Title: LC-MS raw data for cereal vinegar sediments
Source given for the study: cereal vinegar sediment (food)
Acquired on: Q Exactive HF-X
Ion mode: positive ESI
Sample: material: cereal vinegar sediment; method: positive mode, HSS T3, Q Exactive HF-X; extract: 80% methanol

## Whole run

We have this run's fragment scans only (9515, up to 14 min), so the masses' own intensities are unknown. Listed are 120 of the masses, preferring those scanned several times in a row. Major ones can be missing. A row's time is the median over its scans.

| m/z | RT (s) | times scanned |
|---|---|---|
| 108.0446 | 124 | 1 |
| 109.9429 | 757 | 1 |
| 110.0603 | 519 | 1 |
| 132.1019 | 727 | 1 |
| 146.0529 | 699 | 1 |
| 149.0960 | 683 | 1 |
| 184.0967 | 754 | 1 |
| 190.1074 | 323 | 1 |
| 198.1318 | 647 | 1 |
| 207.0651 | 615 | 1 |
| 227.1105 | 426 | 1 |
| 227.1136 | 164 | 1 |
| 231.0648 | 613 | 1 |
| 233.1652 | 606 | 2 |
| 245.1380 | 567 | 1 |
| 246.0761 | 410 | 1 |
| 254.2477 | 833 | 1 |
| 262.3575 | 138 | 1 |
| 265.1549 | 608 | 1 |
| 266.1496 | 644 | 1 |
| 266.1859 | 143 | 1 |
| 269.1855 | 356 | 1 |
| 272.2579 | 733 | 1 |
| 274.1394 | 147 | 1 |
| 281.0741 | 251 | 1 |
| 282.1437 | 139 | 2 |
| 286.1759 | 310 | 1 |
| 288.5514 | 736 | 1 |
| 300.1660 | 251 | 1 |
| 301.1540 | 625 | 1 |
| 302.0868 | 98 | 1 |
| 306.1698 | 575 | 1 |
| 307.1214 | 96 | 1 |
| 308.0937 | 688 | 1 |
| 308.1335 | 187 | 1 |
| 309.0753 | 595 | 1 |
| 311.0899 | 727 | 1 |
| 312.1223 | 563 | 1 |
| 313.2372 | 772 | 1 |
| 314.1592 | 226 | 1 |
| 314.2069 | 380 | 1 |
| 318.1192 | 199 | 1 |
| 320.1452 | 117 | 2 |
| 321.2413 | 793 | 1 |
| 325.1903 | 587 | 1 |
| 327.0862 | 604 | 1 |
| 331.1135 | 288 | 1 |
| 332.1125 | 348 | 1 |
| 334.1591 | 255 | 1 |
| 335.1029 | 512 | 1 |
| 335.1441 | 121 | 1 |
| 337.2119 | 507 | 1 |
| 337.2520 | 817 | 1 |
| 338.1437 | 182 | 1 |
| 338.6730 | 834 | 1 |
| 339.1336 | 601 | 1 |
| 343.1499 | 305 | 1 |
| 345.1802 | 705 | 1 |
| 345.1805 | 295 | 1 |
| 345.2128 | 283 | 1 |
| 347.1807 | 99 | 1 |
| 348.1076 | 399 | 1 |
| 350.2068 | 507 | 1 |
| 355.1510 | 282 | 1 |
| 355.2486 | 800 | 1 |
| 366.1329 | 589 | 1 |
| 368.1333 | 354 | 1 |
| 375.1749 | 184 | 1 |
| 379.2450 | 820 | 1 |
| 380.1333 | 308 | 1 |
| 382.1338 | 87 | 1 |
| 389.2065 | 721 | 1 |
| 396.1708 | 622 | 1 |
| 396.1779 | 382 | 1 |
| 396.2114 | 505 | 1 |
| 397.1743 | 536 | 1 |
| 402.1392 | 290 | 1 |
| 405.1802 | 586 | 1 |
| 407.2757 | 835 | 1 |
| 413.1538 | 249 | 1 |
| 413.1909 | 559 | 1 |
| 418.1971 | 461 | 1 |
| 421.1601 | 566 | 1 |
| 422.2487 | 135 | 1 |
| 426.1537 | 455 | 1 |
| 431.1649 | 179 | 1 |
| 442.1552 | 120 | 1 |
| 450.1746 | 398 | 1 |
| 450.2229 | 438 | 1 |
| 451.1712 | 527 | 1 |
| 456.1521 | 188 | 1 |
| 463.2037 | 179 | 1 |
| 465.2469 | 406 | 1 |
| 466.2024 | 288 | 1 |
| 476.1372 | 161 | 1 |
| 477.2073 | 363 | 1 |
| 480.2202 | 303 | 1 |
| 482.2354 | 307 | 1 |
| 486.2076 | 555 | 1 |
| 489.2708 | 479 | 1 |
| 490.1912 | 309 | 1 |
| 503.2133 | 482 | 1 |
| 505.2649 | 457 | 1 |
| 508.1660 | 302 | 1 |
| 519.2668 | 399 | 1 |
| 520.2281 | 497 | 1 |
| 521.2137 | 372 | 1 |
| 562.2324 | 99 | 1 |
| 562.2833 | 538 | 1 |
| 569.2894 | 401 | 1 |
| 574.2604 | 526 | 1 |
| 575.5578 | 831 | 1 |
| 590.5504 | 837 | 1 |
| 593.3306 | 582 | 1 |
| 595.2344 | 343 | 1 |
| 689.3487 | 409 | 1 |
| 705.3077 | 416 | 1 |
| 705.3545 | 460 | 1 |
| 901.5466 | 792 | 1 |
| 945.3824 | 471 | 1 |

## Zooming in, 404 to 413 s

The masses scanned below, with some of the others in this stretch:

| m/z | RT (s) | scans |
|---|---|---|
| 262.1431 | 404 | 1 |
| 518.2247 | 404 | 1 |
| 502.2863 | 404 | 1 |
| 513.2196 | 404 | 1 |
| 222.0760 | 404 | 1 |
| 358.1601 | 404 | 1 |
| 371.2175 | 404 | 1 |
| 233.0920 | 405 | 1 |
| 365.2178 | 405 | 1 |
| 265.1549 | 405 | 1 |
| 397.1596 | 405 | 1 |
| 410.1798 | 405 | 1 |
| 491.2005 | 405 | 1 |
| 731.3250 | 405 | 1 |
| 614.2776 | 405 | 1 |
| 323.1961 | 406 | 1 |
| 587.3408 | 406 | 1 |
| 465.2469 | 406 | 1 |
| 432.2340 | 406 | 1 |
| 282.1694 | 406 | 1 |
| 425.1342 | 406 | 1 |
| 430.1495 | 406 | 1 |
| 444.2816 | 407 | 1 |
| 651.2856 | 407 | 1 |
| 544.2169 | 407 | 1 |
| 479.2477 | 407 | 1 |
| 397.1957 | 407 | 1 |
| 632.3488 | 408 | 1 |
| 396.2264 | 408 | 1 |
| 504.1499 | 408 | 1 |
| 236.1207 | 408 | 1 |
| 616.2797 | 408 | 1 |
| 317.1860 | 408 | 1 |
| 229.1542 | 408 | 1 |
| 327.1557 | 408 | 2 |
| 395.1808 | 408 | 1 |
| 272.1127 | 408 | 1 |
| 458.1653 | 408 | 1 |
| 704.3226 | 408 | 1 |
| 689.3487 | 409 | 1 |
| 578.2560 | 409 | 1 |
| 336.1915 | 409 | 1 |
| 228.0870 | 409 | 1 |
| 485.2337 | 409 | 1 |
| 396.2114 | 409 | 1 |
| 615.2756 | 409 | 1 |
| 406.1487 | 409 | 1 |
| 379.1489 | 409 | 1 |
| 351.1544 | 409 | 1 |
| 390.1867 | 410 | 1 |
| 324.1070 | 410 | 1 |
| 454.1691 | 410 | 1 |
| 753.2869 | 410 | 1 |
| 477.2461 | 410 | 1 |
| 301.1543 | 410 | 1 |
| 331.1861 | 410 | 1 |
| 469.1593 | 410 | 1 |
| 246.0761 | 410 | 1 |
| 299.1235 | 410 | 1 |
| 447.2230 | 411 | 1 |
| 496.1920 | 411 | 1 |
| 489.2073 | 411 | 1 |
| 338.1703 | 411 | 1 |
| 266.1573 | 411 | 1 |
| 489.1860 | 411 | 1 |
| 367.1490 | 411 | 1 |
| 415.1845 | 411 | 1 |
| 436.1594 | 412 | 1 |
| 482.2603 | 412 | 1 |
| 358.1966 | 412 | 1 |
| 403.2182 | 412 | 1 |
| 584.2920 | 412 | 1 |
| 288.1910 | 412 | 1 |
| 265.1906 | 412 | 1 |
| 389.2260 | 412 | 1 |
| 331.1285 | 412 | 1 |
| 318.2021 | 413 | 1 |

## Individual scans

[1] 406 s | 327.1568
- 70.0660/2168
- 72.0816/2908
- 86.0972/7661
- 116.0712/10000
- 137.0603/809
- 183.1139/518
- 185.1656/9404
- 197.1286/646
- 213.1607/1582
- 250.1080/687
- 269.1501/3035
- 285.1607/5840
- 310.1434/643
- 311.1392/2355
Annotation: Small ions: 116.0712 C5H10NO2+, 86.0972 C5H12N+, 72.0816 C4H10N+, 70.0660 C4H8N+.

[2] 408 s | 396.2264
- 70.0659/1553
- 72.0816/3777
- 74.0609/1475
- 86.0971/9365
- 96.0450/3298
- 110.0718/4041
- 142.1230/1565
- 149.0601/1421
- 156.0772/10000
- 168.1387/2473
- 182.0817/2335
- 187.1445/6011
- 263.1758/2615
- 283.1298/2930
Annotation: Small ions: 156.0772 C6H10N3O2+, 142.1230 C8H16NO+, 110.0718 C5H8N3+, 96.0450 C5H6NO+, 86.0971 C5H12N+, 74.0609 C3H8NO+, 72.0816 C4H10N+, 70.0659 C4H8N+.

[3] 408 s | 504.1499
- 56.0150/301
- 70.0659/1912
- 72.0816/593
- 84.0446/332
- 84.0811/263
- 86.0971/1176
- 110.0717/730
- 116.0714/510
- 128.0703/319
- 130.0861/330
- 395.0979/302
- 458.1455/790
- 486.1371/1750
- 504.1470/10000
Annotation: Small ions: 116.0714 C5H10NO2+, 110.0717 C5H8N3+, 86.0971 C5H12N+, 84.0811 C5H10N+, 84.0446 C4H6NO+, 72.0816 C4H10N+, 70.0659 C4H8N+.

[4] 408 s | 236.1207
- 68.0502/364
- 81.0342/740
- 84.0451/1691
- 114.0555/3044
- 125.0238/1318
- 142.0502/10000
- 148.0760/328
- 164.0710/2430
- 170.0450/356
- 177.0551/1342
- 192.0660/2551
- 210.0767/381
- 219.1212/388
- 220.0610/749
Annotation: No annotation.

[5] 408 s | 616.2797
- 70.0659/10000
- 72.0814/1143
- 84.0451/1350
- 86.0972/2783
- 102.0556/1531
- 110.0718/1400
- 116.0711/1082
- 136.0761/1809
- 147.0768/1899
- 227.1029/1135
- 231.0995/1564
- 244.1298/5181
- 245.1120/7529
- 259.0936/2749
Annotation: Small ions: 147.0768 C5H11N2O3+, 136.0761 C8H10NO+, 116.0711 C5H10NO2+, 110.0718 C5H8N3+, 102.0556 C4H8NO2+, 86.0972 C5H12N+, 84.0451 C4H6NO+, 72.0814 C4H10N+, 70.0659 C4H8N+.

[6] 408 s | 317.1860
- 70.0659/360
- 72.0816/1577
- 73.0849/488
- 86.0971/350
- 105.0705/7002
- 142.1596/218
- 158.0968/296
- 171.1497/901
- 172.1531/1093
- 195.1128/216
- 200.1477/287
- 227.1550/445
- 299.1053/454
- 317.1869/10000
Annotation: Formula C18H24N2O3 ([M+H]+), rings plus double bonds: 8. No structure assigned.
Fragment ions:
  70.0659 C4H8N+
  72.0816 C4H10N+
  86.0971 C5H12N+
  105.0705 C8H9+
  158.0968 C11H12N+
  171.1497 C9H19N2O+
  227.1550 C15H19N2+
  317.1869 C18H25N2O3+ (precursor)

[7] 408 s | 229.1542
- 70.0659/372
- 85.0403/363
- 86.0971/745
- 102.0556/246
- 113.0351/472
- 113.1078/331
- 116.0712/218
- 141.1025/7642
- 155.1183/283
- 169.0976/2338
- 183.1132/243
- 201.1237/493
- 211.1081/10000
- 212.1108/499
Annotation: Composition C11H21N2O3+; not identified further. Some main peaks are unassigned, so the spectrum may be mixed.

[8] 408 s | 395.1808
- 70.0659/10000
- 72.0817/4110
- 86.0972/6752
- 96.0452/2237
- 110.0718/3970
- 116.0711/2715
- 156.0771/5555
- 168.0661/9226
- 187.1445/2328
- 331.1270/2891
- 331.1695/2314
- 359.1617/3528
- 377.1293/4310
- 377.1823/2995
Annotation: Precursor loses 2 H2O to 359.1617. Small ions: 168.0661 C8H10NO3+, 156.0771 C6H10N3O2+, 116.0711 C5H10NO2+, 110.0718 C5H8N3+, 96.0452 C5H6NO+, 86.0972 C5H12N+, 70.0659 C4H8N+.

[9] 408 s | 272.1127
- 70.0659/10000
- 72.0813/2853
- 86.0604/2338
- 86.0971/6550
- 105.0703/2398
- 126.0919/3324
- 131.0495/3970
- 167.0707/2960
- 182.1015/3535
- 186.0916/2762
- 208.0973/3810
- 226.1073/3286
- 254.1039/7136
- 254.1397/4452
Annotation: C12H18NO6+; most likely C12H17NO6 as [M+H]+. No structure assigned. Confidence 0.83.
Fragment ions:
  70.0659 C4H8N+
  72.0813 C4H10N+
  86.0604 C4H8NO+
  86.0971 C5H12N+
  105.0703 C8H9+
  126.0919 C7H12NO+
  131.0495 C9H7O+
  167.0707 C9H11O3+
  208.0973 C11H14NO3+
  254.1039 C12H16NO5+

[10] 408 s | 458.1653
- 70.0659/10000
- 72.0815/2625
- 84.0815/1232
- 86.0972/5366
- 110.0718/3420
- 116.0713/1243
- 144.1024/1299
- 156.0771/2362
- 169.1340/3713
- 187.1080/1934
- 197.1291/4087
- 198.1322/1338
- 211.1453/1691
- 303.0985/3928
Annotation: Tentative composition C20H28NO11+. This ion alone may not settle the call.

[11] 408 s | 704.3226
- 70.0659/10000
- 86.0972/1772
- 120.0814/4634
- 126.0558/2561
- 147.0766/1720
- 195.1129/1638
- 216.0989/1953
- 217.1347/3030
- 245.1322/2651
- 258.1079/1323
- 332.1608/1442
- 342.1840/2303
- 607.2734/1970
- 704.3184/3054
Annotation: Small ions: 147.0766 C5H11N2O3+, 126.0558 C6H8NO2+, 120.0814 C8H10N+, 86.0972 C5H12N+, 70.0659 C4H8N+.

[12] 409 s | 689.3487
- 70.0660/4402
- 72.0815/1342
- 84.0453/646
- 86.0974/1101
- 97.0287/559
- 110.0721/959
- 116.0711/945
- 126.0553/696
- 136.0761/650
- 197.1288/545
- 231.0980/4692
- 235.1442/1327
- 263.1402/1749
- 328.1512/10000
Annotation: Small ions: 136.0761 C8H10NO+, 126.0553 C6H8NO2+, 116.0711 C5H10NO2+, 110.0721 C5H8N3+, 97.0287 C5H5O2+, 86.0974 C5H12N+, 84.0453 C4H6NO+, 72.0815 C4H10N+, 70.0660 C4H8N+.

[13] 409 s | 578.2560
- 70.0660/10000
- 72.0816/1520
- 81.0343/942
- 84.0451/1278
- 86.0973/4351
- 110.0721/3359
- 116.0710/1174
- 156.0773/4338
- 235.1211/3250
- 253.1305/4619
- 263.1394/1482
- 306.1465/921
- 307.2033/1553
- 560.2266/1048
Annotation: Tentative composition C25H36N7O9+. Confidence 0.54.
Fragment ions:
  70.0660 C4H8N+
  72.0816 C4H10N+
  81.0343 C5H5O+
  84.0451 C4H6NO+
  86.0973 C5H12N+
  110.0721 C5H8N3+
  116.0710 C5H10NO2+
  156.0773 C6H10N3O2+
  235.1211 C13H17NO3+•
  253.1305 C11H17N4O3+
  263.1394 C14H19N2O3+
  307.2033 C17H27N2O3+
  560.2266 C25H32N6O9+•

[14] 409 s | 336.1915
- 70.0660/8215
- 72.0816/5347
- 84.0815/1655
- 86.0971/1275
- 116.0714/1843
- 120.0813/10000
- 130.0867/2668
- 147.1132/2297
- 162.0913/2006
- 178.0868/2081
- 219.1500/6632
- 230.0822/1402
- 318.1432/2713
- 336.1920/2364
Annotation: Tentative composition C17H26N3O4+. Confidence 0.59.
Ranked candidates for C17H25N3O4 [M+H]+:
  20% CC(=O)NC(Cc1ccccc1)C(=O)NC(CCCCN)C(=O)O
  8% Phe-Val-Ala, CC(NC(=O)C(NC(=O)C(N)Cc1ccccc1)C(C)C)C(=O)O
  4% Ala-Phe-Val, CC(N)C(=O)NC(Cc1ccccc1)C(=O)NC(C(=O)O)C(C)C
  3% Val-Phe-Ala, CC(NC(=O)C(Cc1ccccc1)NC(=O)C(N)C(C)C)C(=O)O
  65% other
Fragment ions:
  70.0660 C4H8N+
  72.0816 C4H10N+
  84.0815 C5H10N+
  86.0971 C5H12N+
  116.0714 C5H10NO2+
  120.0813 C8H10N+
  130.0867 C6H12NO2+
  147.1132 C6H15N2O2+
  162.0913 C10H12NO+
  178.0868 C10H12NO2+
  219.1500 C13H19N2O+
  336.1920 C17H26N3O4+ (precursor)

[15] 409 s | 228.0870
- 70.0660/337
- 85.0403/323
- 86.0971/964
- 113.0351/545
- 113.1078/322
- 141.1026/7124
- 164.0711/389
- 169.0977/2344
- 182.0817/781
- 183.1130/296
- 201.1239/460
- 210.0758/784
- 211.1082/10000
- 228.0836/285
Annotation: Tentative composition C10H14NO5+. A better scan would help confirm this. Some main peaks are unassigned, so the spectrum may be mixed.

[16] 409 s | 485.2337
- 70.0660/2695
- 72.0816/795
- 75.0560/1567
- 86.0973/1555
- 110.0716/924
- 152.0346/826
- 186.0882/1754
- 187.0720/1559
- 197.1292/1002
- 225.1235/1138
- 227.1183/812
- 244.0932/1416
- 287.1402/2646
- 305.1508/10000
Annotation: Small ions: 110.0716 C5H8N3+, 86.0973 C5H12N+, 75.0560 C2H7N2O+, 72.0816 C4H10N+, 70.0660 C4H8N+.

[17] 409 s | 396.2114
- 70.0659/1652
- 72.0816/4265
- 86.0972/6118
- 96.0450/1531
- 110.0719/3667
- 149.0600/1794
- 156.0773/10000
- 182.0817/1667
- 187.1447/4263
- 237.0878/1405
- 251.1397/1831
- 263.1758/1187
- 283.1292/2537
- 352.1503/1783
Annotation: Small ions: 156.0773 C6H10N3O2+, 110.0719 C5H8N3+, 96.0450 C5H6NO+, 86.0972 C5H12N+, 72.0816 C4H10N+, 70.0659 C4H8N+.

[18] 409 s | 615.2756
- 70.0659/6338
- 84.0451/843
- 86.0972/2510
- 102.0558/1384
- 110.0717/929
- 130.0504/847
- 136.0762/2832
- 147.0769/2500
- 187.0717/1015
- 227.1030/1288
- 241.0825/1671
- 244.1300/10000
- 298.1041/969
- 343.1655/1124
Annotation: Small ions: 147.0769 C5H11N2O3+, 136.0762 C8H10NO+, 130.0504 C5H8NO3+, 110.0717 C5H8N3+, 102.0558 C4H8NO2+, 86.0972 C5H12N+, 84.0451 C4H6NO+, 70.0659 C4H8N+.

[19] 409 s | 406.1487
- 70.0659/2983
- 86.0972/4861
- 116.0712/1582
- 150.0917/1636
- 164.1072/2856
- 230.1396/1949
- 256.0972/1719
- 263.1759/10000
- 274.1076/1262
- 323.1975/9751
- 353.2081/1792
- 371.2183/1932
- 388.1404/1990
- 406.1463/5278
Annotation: Precursor loses H2O to 388.1404, C5H8O4 to 274.1076. Small ions: 150.0917 C9H12NO+, 116.0712 C5H10NO2+, 86.0972 C5H12N+, 70.0659 C4H8N+.

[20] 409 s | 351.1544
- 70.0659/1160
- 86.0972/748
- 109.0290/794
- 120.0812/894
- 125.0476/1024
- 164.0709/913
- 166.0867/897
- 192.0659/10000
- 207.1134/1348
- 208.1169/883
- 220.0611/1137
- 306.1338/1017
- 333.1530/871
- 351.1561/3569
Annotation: Tentative composition C17H23N2O6+. Confidence 0.84.
Fragment ions:
  70.0659 C4H8N+
  86.0972 C5H12N+
  109.0290 C6H5O2+
  120.0812 C8H10N+
  125.0476 C6H7NO2+•
  164.0709 C9H10NO2+
  166.0867 C9H12NO2+
  192.0659 C10H10NO3+
  207.1134 C11H15N2O2+
  220.0611 C11H10NO4+
  351.1561 C17H23N2O6+ (precursor)

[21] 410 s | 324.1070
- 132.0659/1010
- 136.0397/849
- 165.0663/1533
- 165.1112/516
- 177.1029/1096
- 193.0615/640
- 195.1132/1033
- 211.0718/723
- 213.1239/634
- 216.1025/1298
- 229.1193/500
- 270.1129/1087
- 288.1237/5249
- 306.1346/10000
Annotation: Tentative composition C15H18NO7+. This ion alone may not settle the call. Some main peaks are unassigned, so the spectrum may be mixed.

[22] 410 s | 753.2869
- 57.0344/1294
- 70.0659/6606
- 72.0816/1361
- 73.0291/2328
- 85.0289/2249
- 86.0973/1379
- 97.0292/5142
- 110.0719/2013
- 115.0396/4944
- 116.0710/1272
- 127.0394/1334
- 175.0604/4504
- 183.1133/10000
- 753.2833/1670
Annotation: Small ions: 127.0394 C6H7O3+, 116.0710 C5H10NO2+, 115.0396 C5H7O3+, 110.0719 C5H8N3+, 97.0292 C5H5O2+, 86.0973 C5H12N+, 85.0289 C4H5O2+, 73.0291 C3H5O2+, 72.0816 C4H10N+, 70.0659 C4H8N+.

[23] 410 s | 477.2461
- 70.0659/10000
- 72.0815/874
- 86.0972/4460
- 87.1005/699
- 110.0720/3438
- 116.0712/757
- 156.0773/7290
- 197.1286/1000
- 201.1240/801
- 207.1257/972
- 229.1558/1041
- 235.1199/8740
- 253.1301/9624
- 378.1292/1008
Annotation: C22H33N6O6+; most likely C22H32N6O6 as [M+H]+. No structure assigned. Confidence 0.90. Likely class: Polypeptides.
Fragment ions:
  70.0659 C4H8N+
  72.0815 C4H10N+
  86.0972 C5H12N+
  110.0720 C5H8N3+
  116.0712 C5H10NO2+
  156.0773 C6H10N3O2+
  197.1286 C10H17N2O2+
  201.1240 C9H17N2O3+
  207.1257 C10H15N4O+
  229.1558 C11H21N2O3+
  235.1199 C11H15N4O2+
  253.1301 C11H17N4O3+
  378.1292 C15H18N6O6+•

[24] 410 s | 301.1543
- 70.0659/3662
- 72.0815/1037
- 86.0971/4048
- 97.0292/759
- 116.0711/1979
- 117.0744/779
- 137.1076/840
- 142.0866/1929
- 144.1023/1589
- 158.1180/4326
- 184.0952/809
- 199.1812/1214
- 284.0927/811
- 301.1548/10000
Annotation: Composition C17H21N2O3+; not identified further. Confidence 0.98.
Fragment ions:
  70.0659 C4H8N+
  72.0815 C4H10N+
  86.0971 C5H12N+
  97.0292 C5H5O2+
  116.0711 C5H10NO2+
  137.1076 C8H13N2+
  142.0866 C7H12NO2+
  144.1023 C7H14NO2+
  158.1180 C8H16NO2+
  301.1548 C17H21N2O3+ (precursor)

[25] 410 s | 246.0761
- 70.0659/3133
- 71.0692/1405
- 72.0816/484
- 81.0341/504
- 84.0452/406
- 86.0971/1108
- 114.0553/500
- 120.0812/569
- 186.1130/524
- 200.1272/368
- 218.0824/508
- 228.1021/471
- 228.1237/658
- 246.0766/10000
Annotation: Tentative composition C13H12NO4+.

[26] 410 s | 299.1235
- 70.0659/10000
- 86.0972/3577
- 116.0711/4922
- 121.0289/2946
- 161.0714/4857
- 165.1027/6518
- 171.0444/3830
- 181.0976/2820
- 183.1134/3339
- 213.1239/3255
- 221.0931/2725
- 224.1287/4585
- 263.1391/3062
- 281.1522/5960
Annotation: Tentative composition C13H19N2O6+. Confidence 0.84.
Fragment ions:
  70.0659 C4H8N+
  86.0972 C5H12N+
  116.0711 C5H10NO2+
  121.0289 C7H5O2+
  161.0714 C9H9N2O+
  165.1027 C9H13N2O+
  171.0444 C11H7O2+
  181.0976 C9H13N2O2+
  183.1134 C9H15N2O2+
  213.1239 C10H17N2O3+
  221.0931 C11H13N2O3+
  224.1287 C12H18NO3+

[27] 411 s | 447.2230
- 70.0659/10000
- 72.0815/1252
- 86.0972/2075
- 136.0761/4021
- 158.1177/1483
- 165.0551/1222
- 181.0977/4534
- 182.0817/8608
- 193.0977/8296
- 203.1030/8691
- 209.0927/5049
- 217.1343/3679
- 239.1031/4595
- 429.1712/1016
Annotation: C22H31N4O6+; most likely C22H30N4O6 as [M+H]+. No structure assigned. Confidence 0.97. Likely class: Polypeptides.
Fragment ions:
  70.0659 C4H8N+
  72.0815 C4H10N+
  86.0972 C5H12N+
  136.0761 C8H10NO+
  158.1177 C8H16NO2+
  165.0551 C9H9O3+
  181.0977 C9H13N2O2+
  182.0817 C9H12NO3+
  193.0977 C10H13N2O2+
  203.1030 C8H15N2O4+
  209.0927 C10H13N2O3+
  217.1343 C13H17N2O+
  239.1031 C11H15N2O4+

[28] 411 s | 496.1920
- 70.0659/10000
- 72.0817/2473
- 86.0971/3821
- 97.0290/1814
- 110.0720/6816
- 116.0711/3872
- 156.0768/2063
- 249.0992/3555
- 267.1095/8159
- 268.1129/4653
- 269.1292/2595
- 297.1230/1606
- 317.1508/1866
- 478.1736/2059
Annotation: Candidate ion formulas, none certain: C22H30N3O10+, score 0.36. Small ions: 156.0768 C6H10N3O2+, 116.0711 C5H10NO2+, 110.0720 C5H8N3+, 97.0290 C5H5O2+, 86.0971 C5H12N+, 72.0817 C4H10N+, 70.0659 C4H8N+.

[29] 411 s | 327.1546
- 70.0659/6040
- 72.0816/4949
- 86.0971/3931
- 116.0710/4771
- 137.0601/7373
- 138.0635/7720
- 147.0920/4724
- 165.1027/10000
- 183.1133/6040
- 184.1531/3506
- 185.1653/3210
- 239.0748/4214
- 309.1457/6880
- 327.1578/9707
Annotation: Tentative composition C15H23N2O6+. Confidence 0.72.
Fragment ions:
  70.0659 C4H8N+
  72.0816 C4H10N+
  86.0971 C5H12N+
  116.0710 C5H10NO2+
  137.0601 C8H9O2+
  147.0920 C9H11N2+
  165.1027 C9H13N2O+
  183.1133 C9H15N2O2+
  309.1457 C15H21N2O5+
  327.1578 C15H23N2O6+ (precursor)

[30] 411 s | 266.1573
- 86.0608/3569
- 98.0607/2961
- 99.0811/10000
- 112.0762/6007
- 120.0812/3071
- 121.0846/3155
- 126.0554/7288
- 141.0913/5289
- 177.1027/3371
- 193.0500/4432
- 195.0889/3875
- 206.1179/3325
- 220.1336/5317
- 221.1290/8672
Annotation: Small ions: 120.0812 C8H10N+, 112.0762 C6H10NO+, 99.0811 C6H11O+, 98.0607 C5H8NO+, 86.0608 C4H8NO+.

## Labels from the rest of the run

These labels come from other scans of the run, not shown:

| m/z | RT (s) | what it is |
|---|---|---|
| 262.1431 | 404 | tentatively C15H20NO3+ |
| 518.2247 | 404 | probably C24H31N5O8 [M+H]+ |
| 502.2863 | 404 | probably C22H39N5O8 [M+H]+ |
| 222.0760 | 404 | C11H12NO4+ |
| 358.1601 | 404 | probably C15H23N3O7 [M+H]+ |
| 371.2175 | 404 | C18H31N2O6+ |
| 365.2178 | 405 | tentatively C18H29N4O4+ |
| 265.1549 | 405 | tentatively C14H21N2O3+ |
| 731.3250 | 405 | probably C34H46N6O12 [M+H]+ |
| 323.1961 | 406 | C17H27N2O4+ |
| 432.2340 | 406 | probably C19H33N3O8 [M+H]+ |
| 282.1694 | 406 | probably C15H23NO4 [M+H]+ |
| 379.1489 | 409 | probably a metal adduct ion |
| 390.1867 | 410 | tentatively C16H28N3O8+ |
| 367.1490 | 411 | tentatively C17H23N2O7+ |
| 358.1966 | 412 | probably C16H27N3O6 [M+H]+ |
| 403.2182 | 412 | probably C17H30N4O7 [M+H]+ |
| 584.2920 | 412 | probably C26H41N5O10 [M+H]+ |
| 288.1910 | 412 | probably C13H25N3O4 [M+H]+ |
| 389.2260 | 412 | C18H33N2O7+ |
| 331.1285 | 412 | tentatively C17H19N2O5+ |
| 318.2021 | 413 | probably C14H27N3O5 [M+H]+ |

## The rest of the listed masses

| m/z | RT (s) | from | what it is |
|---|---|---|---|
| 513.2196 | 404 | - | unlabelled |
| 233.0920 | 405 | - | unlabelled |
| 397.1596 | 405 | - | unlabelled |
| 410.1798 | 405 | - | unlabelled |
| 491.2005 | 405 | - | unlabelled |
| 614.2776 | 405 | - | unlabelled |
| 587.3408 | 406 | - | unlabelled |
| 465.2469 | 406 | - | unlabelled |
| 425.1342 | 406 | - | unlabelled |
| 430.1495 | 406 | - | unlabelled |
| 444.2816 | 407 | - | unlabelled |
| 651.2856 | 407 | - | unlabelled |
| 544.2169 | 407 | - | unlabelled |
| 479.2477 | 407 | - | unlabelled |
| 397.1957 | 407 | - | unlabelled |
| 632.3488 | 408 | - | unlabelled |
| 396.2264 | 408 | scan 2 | unlabelled |
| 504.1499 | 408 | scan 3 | unlabelled |
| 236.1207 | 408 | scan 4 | unlabelled |
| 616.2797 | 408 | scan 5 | unlabelled |
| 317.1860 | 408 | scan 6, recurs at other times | probably C18H24N2O3 [M+H]+ (perhaps background, or a peak's tail) |
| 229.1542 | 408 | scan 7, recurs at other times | probably C11H21N2O3+ (the spectrum may be mixed) (perhaps background, or a peak's tail) |
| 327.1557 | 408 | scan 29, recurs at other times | tentatively C15H23N2O6+ (perhaps background, or a peak's tail) |
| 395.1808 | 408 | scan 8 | unlabelled |
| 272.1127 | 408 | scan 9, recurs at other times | probably C12H17NO6 [M+H]+ (perhaps background, or a peak's tail) |
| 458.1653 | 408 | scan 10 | tentatively C20H28NO11+ |
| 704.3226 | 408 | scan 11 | unlabelled |
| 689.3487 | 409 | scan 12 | unlabelled |
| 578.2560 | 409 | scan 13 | tentatively C25H36N7O9+ |
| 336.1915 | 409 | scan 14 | tentatively C17H26N3O4+ |
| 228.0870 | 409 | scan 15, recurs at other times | tentatively C10H14NO5+ (the spectrum may be mixed) (perhaps background, or a peak's tail) |
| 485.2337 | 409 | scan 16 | unlabelled |
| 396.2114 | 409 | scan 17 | unlabelled |
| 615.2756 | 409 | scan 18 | unlabelled |
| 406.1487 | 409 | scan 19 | unlabelled |
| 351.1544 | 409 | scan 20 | tentatively C17H23N2O6+ |
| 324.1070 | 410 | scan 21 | tentatively C15H18NO7+ (the spectrum may be mixed) |
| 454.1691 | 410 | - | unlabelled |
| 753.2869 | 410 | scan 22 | unlabelled |
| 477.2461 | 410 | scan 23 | probably C22H32N6O6 [M+H]+ |
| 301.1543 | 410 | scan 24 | C17H21N2O3+ |
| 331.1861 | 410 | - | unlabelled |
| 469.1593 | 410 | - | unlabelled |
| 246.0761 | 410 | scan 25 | tentatively C13H12NO4+ |
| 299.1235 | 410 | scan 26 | tentatively C13H19N2O6+ |
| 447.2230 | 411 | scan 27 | probably C22H30N4O6 [M+H]+ |
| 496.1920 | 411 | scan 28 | unlabelled |
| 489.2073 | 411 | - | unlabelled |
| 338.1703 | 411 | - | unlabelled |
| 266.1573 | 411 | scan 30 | unlabelled |
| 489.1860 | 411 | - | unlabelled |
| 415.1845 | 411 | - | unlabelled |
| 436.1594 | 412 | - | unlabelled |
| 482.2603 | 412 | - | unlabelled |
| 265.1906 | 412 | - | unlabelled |